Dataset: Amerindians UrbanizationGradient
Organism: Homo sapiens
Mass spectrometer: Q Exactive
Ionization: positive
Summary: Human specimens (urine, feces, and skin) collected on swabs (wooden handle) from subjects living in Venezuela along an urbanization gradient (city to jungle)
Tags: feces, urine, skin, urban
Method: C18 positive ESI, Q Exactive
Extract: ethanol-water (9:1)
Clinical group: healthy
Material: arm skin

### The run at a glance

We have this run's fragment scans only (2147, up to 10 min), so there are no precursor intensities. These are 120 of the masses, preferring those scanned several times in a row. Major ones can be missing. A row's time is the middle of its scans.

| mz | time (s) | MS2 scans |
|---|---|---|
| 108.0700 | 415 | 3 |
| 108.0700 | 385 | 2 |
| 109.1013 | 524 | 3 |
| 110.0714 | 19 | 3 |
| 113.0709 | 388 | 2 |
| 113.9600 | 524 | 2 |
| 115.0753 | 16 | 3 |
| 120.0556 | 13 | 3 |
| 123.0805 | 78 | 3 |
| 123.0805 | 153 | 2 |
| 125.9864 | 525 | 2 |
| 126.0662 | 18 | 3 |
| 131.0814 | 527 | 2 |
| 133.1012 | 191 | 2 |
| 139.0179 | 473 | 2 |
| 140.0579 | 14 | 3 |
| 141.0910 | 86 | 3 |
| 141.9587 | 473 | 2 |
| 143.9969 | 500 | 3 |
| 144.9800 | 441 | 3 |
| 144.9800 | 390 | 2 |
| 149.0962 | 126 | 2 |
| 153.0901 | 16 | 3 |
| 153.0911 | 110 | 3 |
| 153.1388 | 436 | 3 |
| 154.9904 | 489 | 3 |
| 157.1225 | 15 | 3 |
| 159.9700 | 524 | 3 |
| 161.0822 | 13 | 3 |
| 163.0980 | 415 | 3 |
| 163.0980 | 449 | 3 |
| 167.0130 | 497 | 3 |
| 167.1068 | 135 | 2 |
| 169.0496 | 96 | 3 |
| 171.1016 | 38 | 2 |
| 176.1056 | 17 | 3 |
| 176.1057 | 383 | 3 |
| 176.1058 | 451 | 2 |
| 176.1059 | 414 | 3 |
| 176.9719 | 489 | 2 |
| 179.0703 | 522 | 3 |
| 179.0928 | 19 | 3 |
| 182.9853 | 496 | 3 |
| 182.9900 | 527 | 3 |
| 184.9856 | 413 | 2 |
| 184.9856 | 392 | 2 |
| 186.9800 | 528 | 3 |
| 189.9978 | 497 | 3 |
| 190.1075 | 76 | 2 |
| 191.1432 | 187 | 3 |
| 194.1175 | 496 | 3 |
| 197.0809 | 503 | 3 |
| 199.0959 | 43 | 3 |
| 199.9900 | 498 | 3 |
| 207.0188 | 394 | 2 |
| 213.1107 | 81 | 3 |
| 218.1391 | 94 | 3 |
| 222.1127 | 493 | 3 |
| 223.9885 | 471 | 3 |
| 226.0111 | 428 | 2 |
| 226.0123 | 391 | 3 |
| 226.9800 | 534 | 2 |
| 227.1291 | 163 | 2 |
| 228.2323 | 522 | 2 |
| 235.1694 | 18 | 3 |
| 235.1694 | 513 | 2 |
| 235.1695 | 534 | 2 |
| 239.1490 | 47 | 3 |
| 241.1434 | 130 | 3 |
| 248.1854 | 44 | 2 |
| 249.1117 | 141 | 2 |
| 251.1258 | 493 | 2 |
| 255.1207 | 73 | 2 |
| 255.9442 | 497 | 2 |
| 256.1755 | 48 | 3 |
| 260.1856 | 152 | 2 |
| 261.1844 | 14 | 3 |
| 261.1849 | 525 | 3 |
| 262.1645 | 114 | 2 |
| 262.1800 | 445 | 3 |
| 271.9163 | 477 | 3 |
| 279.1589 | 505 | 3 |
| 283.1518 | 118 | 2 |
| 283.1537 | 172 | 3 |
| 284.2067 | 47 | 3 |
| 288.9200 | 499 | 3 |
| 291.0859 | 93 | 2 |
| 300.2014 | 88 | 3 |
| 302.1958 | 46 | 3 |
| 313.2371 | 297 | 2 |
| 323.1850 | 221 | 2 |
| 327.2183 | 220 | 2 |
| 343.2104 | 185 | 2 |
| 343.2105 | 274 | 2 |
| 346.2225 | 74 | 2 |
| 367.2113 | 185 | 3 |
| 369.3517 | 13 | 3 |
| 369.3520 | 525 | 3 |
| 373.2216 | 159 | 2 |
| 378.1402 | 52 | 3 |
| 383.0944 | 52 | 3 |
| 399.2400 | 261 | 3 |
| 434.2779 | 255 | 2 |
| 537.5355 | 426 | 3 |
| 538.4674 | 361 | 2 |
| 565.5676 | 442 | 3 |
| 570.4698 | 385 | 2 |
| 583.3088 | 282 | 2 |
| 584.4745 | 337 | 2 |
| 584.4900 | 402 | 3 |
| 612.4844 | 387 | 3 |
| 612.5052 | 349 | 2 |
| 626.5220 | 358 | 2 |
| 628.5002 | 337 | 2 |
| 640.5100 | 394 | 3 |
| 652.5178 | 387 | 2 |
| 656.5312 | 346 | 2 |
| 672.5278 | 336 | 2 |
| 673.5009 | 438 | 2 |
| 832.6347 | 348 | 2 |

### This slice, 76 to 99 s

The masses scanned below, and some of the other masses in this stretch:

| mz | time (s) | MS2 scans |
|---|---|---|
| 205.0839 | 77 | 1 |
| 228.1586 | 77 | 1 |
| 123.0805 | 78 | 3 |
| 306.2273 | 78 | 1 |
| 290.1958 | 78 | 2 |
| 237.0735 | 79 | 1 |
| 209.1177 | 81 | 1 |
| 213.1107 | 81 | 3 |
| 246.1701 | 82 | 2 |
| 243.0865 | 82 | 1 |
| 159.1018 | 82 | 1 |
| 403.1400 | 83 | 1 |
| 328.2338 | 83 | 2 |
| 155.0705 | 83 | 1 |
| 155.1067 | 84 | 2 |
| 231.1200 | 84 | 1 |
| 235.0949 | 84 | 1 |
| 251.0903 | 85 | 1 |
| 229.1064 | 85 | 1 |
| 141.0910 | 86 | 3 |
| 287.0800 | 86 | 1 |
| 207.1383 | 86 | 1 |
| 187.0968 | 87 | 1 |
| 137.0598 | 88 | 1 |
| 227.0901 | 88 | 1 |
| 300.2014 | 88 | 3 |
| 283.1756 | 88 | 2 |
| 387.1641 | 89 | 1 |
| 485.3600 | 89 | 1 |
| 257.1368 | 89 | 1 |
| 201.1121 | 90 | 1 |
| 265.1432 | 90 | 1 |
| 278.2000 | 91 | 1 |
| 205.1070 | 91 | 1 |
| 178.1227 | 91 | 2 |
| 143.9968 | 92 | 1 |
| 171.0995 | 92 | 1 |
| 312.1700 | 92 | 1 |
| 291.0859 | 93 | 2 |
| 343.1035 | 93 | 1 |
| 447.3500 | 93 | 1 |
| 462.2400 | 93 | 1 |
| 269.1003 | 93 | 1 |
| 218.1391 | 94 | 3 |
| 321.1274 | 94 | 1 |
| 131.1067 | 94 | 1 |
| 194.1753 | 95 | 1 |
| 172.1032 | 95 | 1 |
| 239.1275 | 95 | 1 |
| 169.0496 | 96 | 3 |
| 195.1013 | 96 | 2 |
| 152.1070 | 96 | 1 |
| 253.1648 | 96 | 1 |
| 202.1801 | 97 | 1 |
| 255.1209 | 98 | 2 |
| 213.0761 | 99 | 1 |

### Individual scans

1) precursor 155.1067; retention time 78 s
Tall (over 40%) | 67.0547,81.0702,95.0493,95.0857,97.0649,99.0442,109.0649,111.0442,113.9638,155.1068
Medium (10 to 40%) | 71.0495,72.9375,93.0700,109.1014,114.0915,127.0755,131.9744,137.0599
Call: Ion C9H15O2+, likely [M+H]+ of C9H14O2; structure open.
Peak formulas, by exact mass:
  155.1068 C9H15O2+ (precursor)
  127.0755 C7H11O2+ loss of C2H4
  111.0442 C6H7O2+ loss of C3H8
  109.1014 C8H13+ loss of CH2O2
  109.0649 C7H9O+ loss of C2H6O
  99.0442 C5H7O2+ loss of C4H8
  97.0649 C6H9O+ loss of C3H6O
  95.0857 C7H11+ loss of C2H4O2
  95.0493 C6H7O+ loss of C3H8O
  93.0700 C7H9+ loss of C2H6O2
  81.0702 C6H9+ loss of C3H6O2
  71.0495 C4H7O+ loss of C5H8O
  67.0547 C5H7+ loss of C4H8O2

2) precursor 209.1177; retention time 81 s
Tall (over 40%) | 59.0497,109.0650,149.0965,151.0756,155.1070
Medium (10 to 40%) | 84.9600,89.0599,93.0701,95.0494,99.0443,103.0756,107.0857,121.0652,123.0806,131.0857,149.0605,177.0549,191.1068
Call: Composition C12H17O3+; not identified further.
Peak formulas, by exact mass:
  191.1068 C12H15O2+ loss of H2O
  155.1070 C9H15O2+ loss of C3H2O
  151.0756 C9H11O2+ loss of C3H6O
  149.0965 C10H13O+ loss of C2H4O2
  149.0605 C9H9O2+ loss of C3H8O
  131.0857 C10H11+ loss of C2H6O3
  121.0652 C8H9O+ loss of C4H8O2
  109.0650 C7H9O+ loss of C5H8O2
  107.0857 C8H11+ loss of C4H6O3
  103.0756 C5H11O2+ loss of C7H6O
  99.0443 C5H7O2+ loss of C7H10O
  95.0494 C6H7O+ loss of C6H10O2
  93.0701 C7H9+ loss of C5H8O3
  59.0497 C3H7O+ loss of C9H10O2

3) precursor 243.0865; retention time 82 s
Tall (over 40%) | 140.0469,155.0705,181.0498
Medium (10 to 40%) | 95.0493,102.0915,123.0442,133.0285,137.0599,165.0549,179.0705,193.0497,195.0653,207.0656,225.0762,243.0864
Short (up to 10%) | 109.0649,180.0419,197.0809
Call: Ion C11H15O6+, likely [M+H]+ of C11H14O6; structure open.
Peak formulas, by exact mass:
  243.0864 C11H15O6+ (precursor)
  225.0762 C11H13O5+ loss of H2O
  207.0656 C11H11O4+ loss of 2 H2O
  197.0809 C10H13O4+ loss of CH2O2
  195.0653 C10H11O4+ loss of CH4O2
  193.0497 C10H9O4+
  181.0498 C9H9O4+ loss of C2H6O2
  179.0705 C10H11O3+ loss of CH2O2 + H2O
  165.0549 C9H9O3+ loss of C2H6O3
  155.0705 C8H11O3+ loss of C3H4O3
  140.0469 C7H8O3+•
  137.0599 C8H9O2+ loss of C3H6O4
  133.0285 C8H5O2+
  123.0442 C7H7O2+ loss of C4H8O4
  109.0649 C7H9O+ loss of C4H6O5
  95.0493 C6H7O+ loss of C5H8O5
Possible structures for C11H14O6 [M+H]+ (probability):
  2,3-dihydroxy-1-(4-hydroxy-3,5-dimethoxyphenyl)propan-1-one, COc1cc(C(=O)C(O)CO)cc(OC)c1O: 48%
  methyl 2-hydroxy-2-(4-hydroxy-3,5-dimethoxyphenyl)acetate, COC(=O)C(O)c1cc(OC)c(O)c(OC)c1: 4%
  not listed: 48%

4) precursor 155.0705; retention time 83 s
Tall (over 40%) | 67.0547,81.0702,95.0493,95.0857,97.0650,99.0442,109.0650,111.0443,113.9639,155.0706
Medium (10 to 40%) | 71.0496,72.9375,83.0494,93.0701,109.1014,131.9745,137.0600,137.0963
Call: Composition C8H11O3+; not identified further.
Peak formulas, by exact mass:
  155.0706 C8H11O3+ (precursor)
  137.0600 C8H9O2+ loss of H2O
  111.0443 C6H7O2+ loss of C2H4O
  109.0650 C7H9O+ loss of CH2O2
  99.0442 C5H7O2+ loss of C3H4O
  97.0650 C6H9O+ loss of C2H2O2
  95.0493 C6H7O+ loss of C2H4O2
  93.0701 C7H9+ loss of CH2O3
  83.0494 C5H7O+ loss of C3H4O2
  81.0702 C6H9+ loss of C2H2O3
  71.0496 C4H7O+ loss of C4H4O2
  67.0547 C5H7+ loss of C3H4O3

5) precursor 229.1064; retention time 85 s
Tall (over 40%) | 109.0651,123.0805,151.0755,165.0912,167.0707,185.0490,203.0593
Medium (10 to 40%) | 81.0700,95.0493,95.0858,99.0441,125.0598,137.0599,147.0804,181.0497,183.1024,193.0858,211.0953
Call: Ion C11H17O5+, likely [M+H]+ of C11H16O5; structure open.
Peak formulas, by exact mass:
  193.0858 C11H13O3+ loss of 2 H2O
  183.1024 C10H15O3+ loss of CH2O2
  181.0497 C9H9O4+
  167.0707 C9H11O3+ loss of C2H6O2
  165.0912 C10H13O2+ loss of CH2O2 + H2O
  151.0755 C9H11O2+ loss of C2H6O3
  147.0804 C10H11O+
  137.0599 C8H9O2+ loss of C3H8O3
  125.0598 C7H9O2+ loss of C4H8O3
  109.0651 C7H9O+ loss of C4H8O4
  99.0441 C5H7O2+ loss of C6H10O3
  95.0858 C7H11+ loss of C4H6O5
  95.0493 C6H7O+ loss of C5H10O4
  81.0700 C6H9+ loss of C5H8O5

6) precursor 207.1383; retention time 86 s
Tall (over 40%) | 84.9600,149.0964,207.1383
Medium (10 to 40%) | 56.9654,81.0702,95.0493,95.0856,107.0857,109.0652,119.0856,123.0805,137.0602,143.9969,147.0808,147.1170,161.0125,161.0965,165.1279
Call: Composition C13H19O2+; not identified further.
Peak formulas, by exact mass:
  207.1383 C13H19O2+ (precursor)
  165.1279 C11H17O+ loss of C2H2O
  161.0965 C11H13O+ loss of C2H6O
  149.0964 C10H13O+ loss of C3H6O
  147.1170 C11H15+ loss of C2H4O2
  147.0808 C10H11O+ loss of C3H8O
  137.0602 C8H9O2+ loss of C5H10
  119.0856 C9H11+ loss of C4H8O2
  109.0652 C7H9O+ loss of C6H10O
  107.0857 C8H11+ loss of C5H8O2
  95.0856 C7H11+ loss of C6H8O2
  95.0493 C6H7O+ loss of C7H12O
  81.0702 C6H9+ loss of C7H10O2

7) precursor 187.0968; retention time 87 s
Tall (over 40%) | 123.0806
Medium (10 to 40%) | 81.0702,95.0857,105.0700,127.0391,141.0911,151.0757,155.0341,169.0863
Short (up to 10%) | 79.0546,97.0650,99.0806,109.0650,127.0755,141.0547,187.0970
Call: Ion C9H15O4+, likely [M+H]+ of C9H14O4; structure open.
Peak formulas, by exact mass:
  187.0970 C9H15O4+ (precursor)
  169.0863 C9H13O3+ loss of H2O
  151.0757 C9H11O2+ loss of 2 H2O
  141.0911 C8H13O2+ loss of CH2O2
  141.0547 C7H9O3+ loss of C2H6O
  127.0755 C7H11O2+ loss of C2H4O2
  127.0391 C6H7O3+ loss of C3H8O
  109.0650 C7H9O+ loss of C2H6O3
  105.0700 C8H9+
  99.0806 C6H11O+ loss of C3H4O3
  97.0650 C6H9O+ loss of C3H6O3
  95.0857 C7H11+ loss of C2H4O4
  81.0702 C6H9+ loss of C3H6O4
  79.0546 C6H7+ loss of C3H8O4

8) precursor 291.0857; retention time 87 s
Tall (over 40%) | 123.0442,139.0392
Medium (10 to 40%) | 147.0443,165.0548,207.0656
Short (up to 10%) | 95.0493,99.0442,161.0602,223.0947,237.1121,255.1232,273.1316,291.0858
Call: C15H14O6, seen as [M+H]+. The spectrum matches epicatechin, Oc1cc(O)c2c(c1)OC(c1ccc(O)c(O)c1)C(O)C2 (MSI level 2). Alternative with the same formula: 3`,4,4`,5,7-Pentahydroxyflavan (Oc1cc(O)c2c(c1)OC(c1ccc(O)c(O)c1)CC2O).
Peak formulas, by exact mass:
  291.0858 C15H15O6+ (precursor)
  207.0656 C11H11O4+ loss of C4H4O2
  165.0548 C9H9O3+ loss of C6H6O3
  161.0602 C10H9O2+ loss of C5H6O4
  147.0443 C9H7O2+ loss of C6H8O4
  139.0392 C7H7O3+ loss of C8H8O3
  123.0442 C7H7O2+ loss of C8H8O4
  95.0493 C6H7O+ loss of C9H8O5

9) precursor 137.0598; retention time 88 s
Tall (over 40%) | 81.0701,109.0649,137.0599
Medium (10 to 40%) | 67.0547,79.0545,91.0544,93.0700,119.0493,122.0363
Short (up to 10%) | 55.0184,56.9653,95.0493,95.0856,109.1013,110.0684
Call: Composition C8H9O2+; not identified further.
Peak formulas, by exact mass:
  137.0599 C8H9O2+ (precursor)
  122.0363 C7H6O2+•
  119.0493 C8H7O+ loss of H2O
  109.0649 C7H9O+ loss of CO
  95.0493 C6H7O+ loss of C2H2O
  93.0700 C7H9+ loss of CO2
  91.0544 C7H7+ loss of CH2O2
  81.0701 C6H9+ loss of C2O2
  79.0545 C6H7+ loss of C2H2O2
  67.0547 C5H7+ loss of C3H2O2
  55.0184 C3H3O+ loss of C5H6O

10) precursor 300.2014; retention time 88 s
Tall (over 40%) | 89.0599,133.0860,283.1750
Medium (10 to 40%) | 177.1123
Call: Hexaethylene glycol, OCCOCCOCCOCCOCCOCCO; C12H26O7, [M+NH4]+. No standard was run.
Peak formulas, by exact mass:
  283.1750 C12H27O7+ loss of NH3
  133.0860 C6H13O3+ from *CCOCCOCCO
  89.0599 C4H9O2+ from *CCOCCO
Possible structures for C12H26O7 [M+NH4]+ (probability):
  Hexaethylene glycol, OCCOCCOCCOCCOCCOCCO: 95%
  not listed: 5%

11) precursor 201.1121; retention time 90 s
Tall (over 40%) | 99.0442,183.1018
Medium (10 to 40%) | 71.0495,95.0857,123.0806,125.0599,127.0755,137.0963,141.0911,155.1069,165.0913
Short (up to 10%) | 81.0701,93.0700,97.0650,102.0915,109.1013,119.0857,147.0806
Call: Ion C10H17O4+, likely [M+H]+ of C10H16O4; structure open.
Peak formulas, by exact mass:
  183.1018 C10H15O3+ loss of H2O
  165.0913 C10H13O2+ loss of 2 H2O
  155.1069 C9H15O2+ loss of CH2O2
  147.0806 C10H11O+ loss of 3 H2O
  141.0911 C8H13O2+ loss of C2H4O2
  137.0963 C9H13O+ loss of CH2O2 + H2O
  127.0755 C7H11O2+ loss of C3H6O2
  125.0599 C7H9O2+ loss of C3H8O2
  119.0857 C9H11+
  109.1013 C8H13+ loss of C2H4O4
  99.0442 C5H7O2+ loss of C5H10O2
  97.0650 C6H9O+ loss of C4H8O3
  95.0857 C7H11+ loss of C3H6O4
  93.0700 C7H9+ loss of C3H8O4
  81.0701 C6H9+ loss of C4H8O4
  71.0495 C4H7O+ loss of C6H10O3
Possible structures for C10H16O4 [M+H]+ (probability):
  6,9-dioxo-decanoic acid, CC(=O)CCC(=O)CCCCC(=O)O: 31%
  not listed: 69%

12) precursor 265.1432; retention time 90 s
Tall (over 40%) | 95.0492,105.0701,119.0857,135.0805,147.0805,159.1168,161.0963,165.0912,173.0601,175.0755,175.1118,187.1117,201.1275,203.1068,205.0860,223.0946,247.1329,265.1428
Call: Composition C15H21O4+; not identified further.
Peak formulas, by exact mass:
  265.1428 C15H21O4+ (precursor)
  247.1329 C15H19O3+ loss of H2O
  205.0860 C12H13O3+ loss of C3H8O
  203.1068 C13H15O2+ loss of C2H6O2
  201.1275 C14H17O+ loss of CH2O2 + H2O
  187.1117 C13H15O+ loss of C2H6O3
  175.1118 C12H15O+ loss of C3H6O3
  175.0755 C11H11O2+ loss of C4H10O2
  165.0912 C10H13O2+ loss of C5H8O2
  161.0963 C11H13O+ loss of C4H8O3
  159.1168 C12H15+ loss of C3H6O4
  147.0805 C10H11O+ loss of C5H10O3
  119.0857 C9H11+ loss of C6H10O4
  105.0701 C8H9+ loss of C7H12O4
  95.0492 C6H7O+ loss of C9H14O3

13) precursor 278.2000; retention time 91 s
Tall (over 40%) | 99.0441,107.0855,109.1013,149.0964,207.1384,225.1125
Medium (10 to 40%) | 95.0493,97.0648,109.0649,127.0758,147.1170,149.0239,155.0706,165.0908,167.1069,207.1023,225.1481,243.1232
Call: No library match. No formula scored well.

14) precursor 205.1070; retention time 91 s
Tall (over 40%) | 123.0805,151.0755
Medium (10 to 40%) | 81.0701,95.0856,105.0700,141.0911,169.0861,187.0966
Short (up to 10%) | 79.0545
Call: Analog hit: Hydroxysebacic acid | O=C(O)CCCCCCC(O)CC(=O)O | [M+H]+ | delta -14.0157 | -CH2. So [M+H]+ of C9H16O5. Treat the relationship as a lead only.
Peak formulas, by exact mass:
  187.0966 C9H15O4+ loss of H2O
  169.0861 C9H13O3+ loss of 2 H2O
  151.0755 C9H11O2+ loss of 3 H2O
  141.0911 C8H13O2+ loss of CH2O2 + H2O
  105.0700 C8H9+
  95.0856 C7H11+ loss of C2H6O5
  81.0701 C6H9+ loss of C3H8O5
  79.0545 C6H7+

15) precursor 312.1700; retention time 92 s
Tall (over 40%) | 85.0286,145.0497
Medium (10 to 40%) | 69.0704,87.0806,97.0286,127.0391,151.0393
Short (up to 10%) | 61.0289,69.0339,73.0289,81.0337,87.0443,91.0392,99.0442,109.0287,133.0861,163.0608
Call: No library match. No formula scored well. Low-mass fragments fit 109.0287 C6H5O2+, 97.0286 C5H5O2+, 91.0392 C3H7O3+, 87.0806 C5H11O+, 85.0286 C4H5O2+, 69.0704 C5H9+, 69.0339 C4H5O+, 61.0289 C2H5O2+.

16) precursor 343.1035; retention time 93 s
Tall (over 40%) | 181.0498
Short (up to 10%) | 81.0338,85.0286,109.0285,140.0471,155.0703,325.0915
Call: [M+H-H2O]+ of C15H20O10; a weak lead is COc1cc(C(=O)OCC2OC(O)C(O)C(O)C2O)cc(OC)c1O or something close to it.
Peak formulas, by exact mass:
  325.0915 C15H17O8+ loss of H2O
  181.0498 C9H9O4+ loss of C6H10O5
  155.0703 C8H11O3+ loss of C7H8O6
  109.0285 C6H5O2+
  85.0286 C4H5O2+
  81.0338 C5H5O+

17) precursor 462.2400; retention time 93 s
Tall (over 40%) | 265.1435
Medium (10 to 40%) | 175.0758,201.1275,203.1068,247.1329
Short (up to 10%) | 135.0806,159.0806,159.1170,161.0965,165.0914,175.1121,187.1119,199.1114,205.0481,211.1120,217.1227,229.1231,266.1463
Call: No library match. Tentative formulas, best first: C27H32N3O4+, score 0.09. Low-mass fragments fit 159.1170 C12H15+.

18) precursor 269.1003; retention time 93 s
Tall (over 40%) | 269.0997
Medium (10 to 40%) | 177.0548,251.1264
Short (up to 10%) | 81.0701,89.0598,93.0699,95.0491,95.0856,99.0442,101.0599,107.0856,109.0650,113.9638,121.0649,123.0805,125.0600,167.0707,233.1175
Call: Tentative composition C11H18NaO6+. This ion alone may not settle the call.
Peak formulas, by exact mass:
  269.0997 C11H18NaO6+ (precursor)
  177.0548 C10H9O3+
  167.0707 C9H11O3+
  125.0600 C7H9O2+ loss of C4H9NaO4
  121.0649 C8H9O+
  109.0650 C7H9O+ loss of C4H9NaO5
  107.0856 C8H11+ loss of C3H7NaO6
  101.0599 C5H9O2+ loss of C6H9NaO4
  99.0442 C5H7O2+ loss of C6H11NaO4
  95.0856 C7H11+ loss of C4H7NaO6
  95.0491 C6H7O+ loss of C5H11NaO5
  93.0699 C7H9+ loss of C4H9NaO6
  89.0598 C4H9O2+ loss of C7H9NaO4
  81.0701 C6H9+ loss of C5H9NaO6

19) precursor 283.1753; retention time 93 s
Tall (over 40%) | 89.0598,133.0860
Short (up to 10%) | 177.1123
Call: Elutes with scan 10, and the two masses fit one molecule, C12H26O7, as [M+NH4]+ there and [M+H]+ here. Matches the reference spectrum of Hexaethylene glycol. Formula C12H26O7, ion [M+H]+, structure C(COCCO)OCCOCCOCCOCCO. Isomers are not excluded.
Peak formulas, by exact mass:
  177.1123 C8H17O4+ from *CCOCCOCCOCCO
  133.0860 C6H13O3+ from *CCOCCOCCO
  89.0598 C4H9O2+ from *CCOCCO

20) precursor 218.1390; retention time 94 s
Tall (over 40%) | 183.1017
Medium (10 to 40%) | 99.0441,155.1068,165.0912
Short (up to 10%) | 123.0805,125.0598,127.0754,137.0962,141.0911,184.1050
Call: Elutes with scan 11, and the two masses fit one molecule, C10H16O4, as [M+H]+ there and [M+NH4]+ here. The ion is then C10H20NO4+.
Peak formulas, by exact mass:
  183.1017 C10H15O3+ loss of H2O + NH3
  165.0912 C10H13O2+ loss of 2 H2O + NH3
  155.1068 C9H15O2+ loss of CH5NO2
  141.0911 C8H13O2+ loss of C2H7NO2
  137.0962 C9H13O+
  127.0754 C7H11O2+ loss of C3H9NO2
  125.0598 C7H9O2+
  99.0441 C5H7O2+ loss of C5H13NO2
Possible structures for C10H16O4 [M+NH4]+ (probability):
  6,9-dioxo-decanoic acid, CC(=O)CCC(=O)CCCCC(=O)O: 18%
  not listed: 82%

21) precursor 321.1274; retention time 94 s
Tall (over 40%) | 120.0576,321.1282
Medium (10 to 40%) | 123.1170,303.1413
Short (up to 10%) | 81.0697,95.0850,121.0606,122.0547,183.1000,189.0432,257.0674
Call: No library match. No formula scored well. Low-mass fragments fit 123.1170 C9H15+, 95.0850 C7H11+, 81.0697 C6H9+.

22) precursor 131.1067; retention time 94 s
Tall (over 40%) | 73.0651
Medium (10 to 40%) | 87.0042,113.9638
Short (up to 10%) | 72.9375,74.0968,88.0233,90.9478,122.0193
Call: Ion C7H15O2+, likely [M+H]+ of C7H14O2; structure open.
Peak formulas, by exact mass:
  73.0651 C4H9O+ loss of C3H6O
Possible structures for C7H14O2 [M+H]+ (probability):
  4-methoxy-4-methylpentan-2-one, COC(C)(C)CC(C)=O: 27%
  and trans-2-Isopropyl-4-methyl-1,3-dioxolane, CC1COC(C(C)C)O1: 3%
  not listed: 70%

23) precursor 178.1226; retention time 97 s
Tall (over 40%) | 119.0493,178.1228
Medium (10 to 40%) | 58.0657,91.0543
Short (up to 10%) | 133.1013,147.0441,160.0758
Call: Composition C11H16NO+; not identified further.
Peak formulas, by exact mass:
  178.1228 C11H16NO+ (precursor)
  133.1013 C10H13+ loss of CH3NO
  119.0493 C8H7O+ loss of C3H9N
  91.0543 C7H7+ loss of C4H9NO
  58.0657 C3H8N+ loss of C8H8O
Possible structures for C11H16NO [M]+ (probability):
  (2-formylphenyl)methyl-trimethylazanium, C[N+](C)(C)Cc1ccccc1C=O: 16%
  trimethyl(phenacyl)azanium, C[N+](C)(C)CC(=O)c1ccccc1: 9%
  (3-formylphenyl)methyl-trimethylazanium, C[N+](C)(C)Cc1cccc(C=O)c1: 6%
  not listed: 69%

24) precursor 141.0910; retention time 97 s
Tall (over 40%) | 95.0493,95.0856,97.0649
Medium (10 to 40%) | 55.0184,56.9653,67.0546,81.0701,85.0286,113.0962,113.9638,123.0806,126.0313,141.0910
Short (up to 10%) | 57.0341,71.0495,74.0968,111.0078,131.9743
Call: Composition C8H13O2+; not identified further.
Peak formulas, by exact mass:
  141.0910 C8H13O2+ (precursor)
  113.0962 C7H13O+ loss of CO
  97.0649 C6H9O+ loss of C2H4O
  95.0856 C7H11+ loss of CH2O2
  95.0493 C6H7O+ loss of C2H6O
  85.0286 C4H5O2+ loss of C4H8
  81.0701 C6H9+ loss of C2H4O2
  71.0495 C4H7O+ loss of C4H6O
  67.0546 C5H7+ loss of C3H6O2
  57.0341 C3H5O+ loss of C5H8O
  55.0184 C3H3O+ loss of C5H10O

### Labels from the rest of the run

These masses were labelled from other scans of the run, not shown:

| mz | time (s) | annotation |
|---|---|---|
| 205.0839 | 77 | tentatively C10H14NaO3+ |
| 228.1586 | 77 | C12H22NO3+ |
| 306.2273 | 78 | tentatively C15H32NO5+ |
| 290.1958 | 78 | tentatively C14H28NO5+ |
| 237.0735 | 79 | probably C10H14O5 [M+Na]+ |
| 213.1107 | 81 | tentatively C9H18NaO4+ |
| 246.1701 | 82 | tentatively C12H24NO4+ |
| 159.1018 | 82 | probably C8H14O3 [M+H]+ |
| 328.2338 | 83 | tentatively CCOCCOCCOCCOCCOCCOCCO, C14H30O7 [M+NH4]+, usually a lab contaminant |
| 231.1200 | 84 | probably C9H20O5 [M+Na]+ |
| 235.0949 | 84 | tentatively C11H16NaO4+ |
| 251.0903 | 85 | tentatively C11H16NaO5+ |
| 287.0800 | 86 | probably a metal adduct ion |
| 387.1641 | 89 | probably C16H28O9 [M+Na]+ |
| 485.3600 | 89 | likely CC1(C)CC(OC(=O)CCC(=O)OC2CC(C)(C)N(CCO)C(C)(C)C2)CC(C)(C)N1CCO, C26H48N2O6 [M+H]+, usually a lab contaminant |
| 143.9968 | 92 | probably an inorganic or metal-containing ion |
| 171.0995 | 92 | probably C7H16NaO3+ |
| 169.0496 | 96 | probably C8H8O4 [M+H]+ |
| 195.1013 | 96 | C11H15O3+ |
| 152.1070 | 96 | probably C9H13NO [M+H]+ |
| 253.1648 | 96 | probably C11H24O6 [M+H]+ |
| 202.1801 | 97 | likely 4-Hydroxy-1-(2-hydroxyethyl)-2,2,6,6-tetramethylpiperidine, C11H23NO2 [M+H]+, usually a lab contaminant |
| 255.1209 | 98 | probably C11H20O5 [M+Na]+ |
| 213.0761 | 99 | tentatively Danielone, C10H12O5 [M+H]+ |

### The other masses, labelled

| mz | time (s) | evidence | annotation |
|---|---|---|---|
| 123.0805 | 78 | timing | probably [M+H-2H2O]+ of the molecule that gives 159.1018 (C8H14O3) |
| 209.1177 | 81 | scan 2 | C12H17O3+ |
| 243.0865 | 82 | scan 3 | probably C11H14O6 [M+H]+ |
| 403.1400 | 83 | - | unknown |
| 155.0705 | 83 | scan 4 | C8H11O3+ |
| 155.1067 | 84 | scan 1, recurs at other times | probably C9H14O2 [M+H]+ (perhaps background, or a peak's tail) |
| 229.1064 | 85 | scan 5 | probably C11H16O5 [M+H]+ |
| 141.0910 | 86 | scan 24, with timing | probably [M+H-H2O]+ of the molecule that gives 159.1018 (C8H14O3) |
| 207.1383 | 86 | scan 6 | C13H19O2+ |
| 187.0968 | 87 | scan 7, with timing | probably [M+H-H2O]+ of the molecule that gives 205.1070 (C9H16O5) |
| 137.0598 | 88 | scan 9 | C8H9O2+ |
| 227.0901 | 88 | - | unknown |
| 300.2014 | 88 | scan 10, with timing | probably [M+NH4]+ of the molecule that gives 283.1756 (putatively Hexaethylene glycol), usually a lab contaminant |
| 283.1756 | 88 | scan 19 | putatively Hexaethylene glycol, C12H26O7 [M+H]+, usually a lab contaminant |
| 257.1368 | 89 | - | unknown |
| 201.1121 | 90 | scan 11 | probably C10H16O4 [M+H]+ |
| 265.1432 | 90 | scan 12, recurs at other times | C15H21O4+ (perhaps background, or a peak's tail) |
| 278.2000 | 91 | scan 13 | unknown |
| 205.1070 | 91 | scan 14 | probably C9H16O5 [M+H]+ |
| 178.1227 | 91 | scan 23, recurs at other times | C11H16NO+ (perhaps background, or a peak's tail) |
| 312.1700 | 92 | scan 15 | unknown |
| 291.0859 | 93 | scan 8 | putatively epicatechin or an isomer, C15H14O6 [M+H]+ |
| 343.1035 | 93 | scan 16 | tentatively COc1cc(C(=O)OCC2OC(O)C(O)C(O)C2O)cc(OC)c1O or an isomer, C15H20O10 [M+H-H2O]+ |
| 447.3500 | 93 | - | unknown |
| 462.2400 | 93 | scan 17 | unknown |
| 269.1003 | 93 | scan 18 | tentatively C11H18NaO6+ |
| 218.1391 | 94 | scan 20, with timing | probably [M+NH4]+ of the molecule that gives 201.1121 (C10H16O4) |
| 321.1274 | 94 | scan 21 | unknown |
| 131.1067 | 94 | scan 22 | probably C7H14O2 [M+H]+ |
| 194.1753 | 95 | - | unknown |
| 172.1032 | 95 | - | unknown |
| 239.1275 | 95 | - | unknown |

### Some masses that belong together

- At 82 s, 3 masses probably come from one molecule, C8H14O3: 159.1018 [M+H]+, 141.0910 [M+H-H2O]+ and 123.0805 [M+H-2H2O]+.
- At 88 s, 2 masses probably come from one molecule, putatively Hexaethylene glycol (C12H26O7), usually a lab contaminant: 283.1756 [M+H]+ and 300.2014 [M+NH4]+.
- At 90 s, 2 masses probably come from one molecule, C10H16O4: 201.1121 [M+H]+ and 218.1391 [M+NH4]+.
- At 91 s, 2 masses probably come from one molecule, C9H16O5: 205.1070 [M+H]+ and 187.0968 [M+H-H2O]+.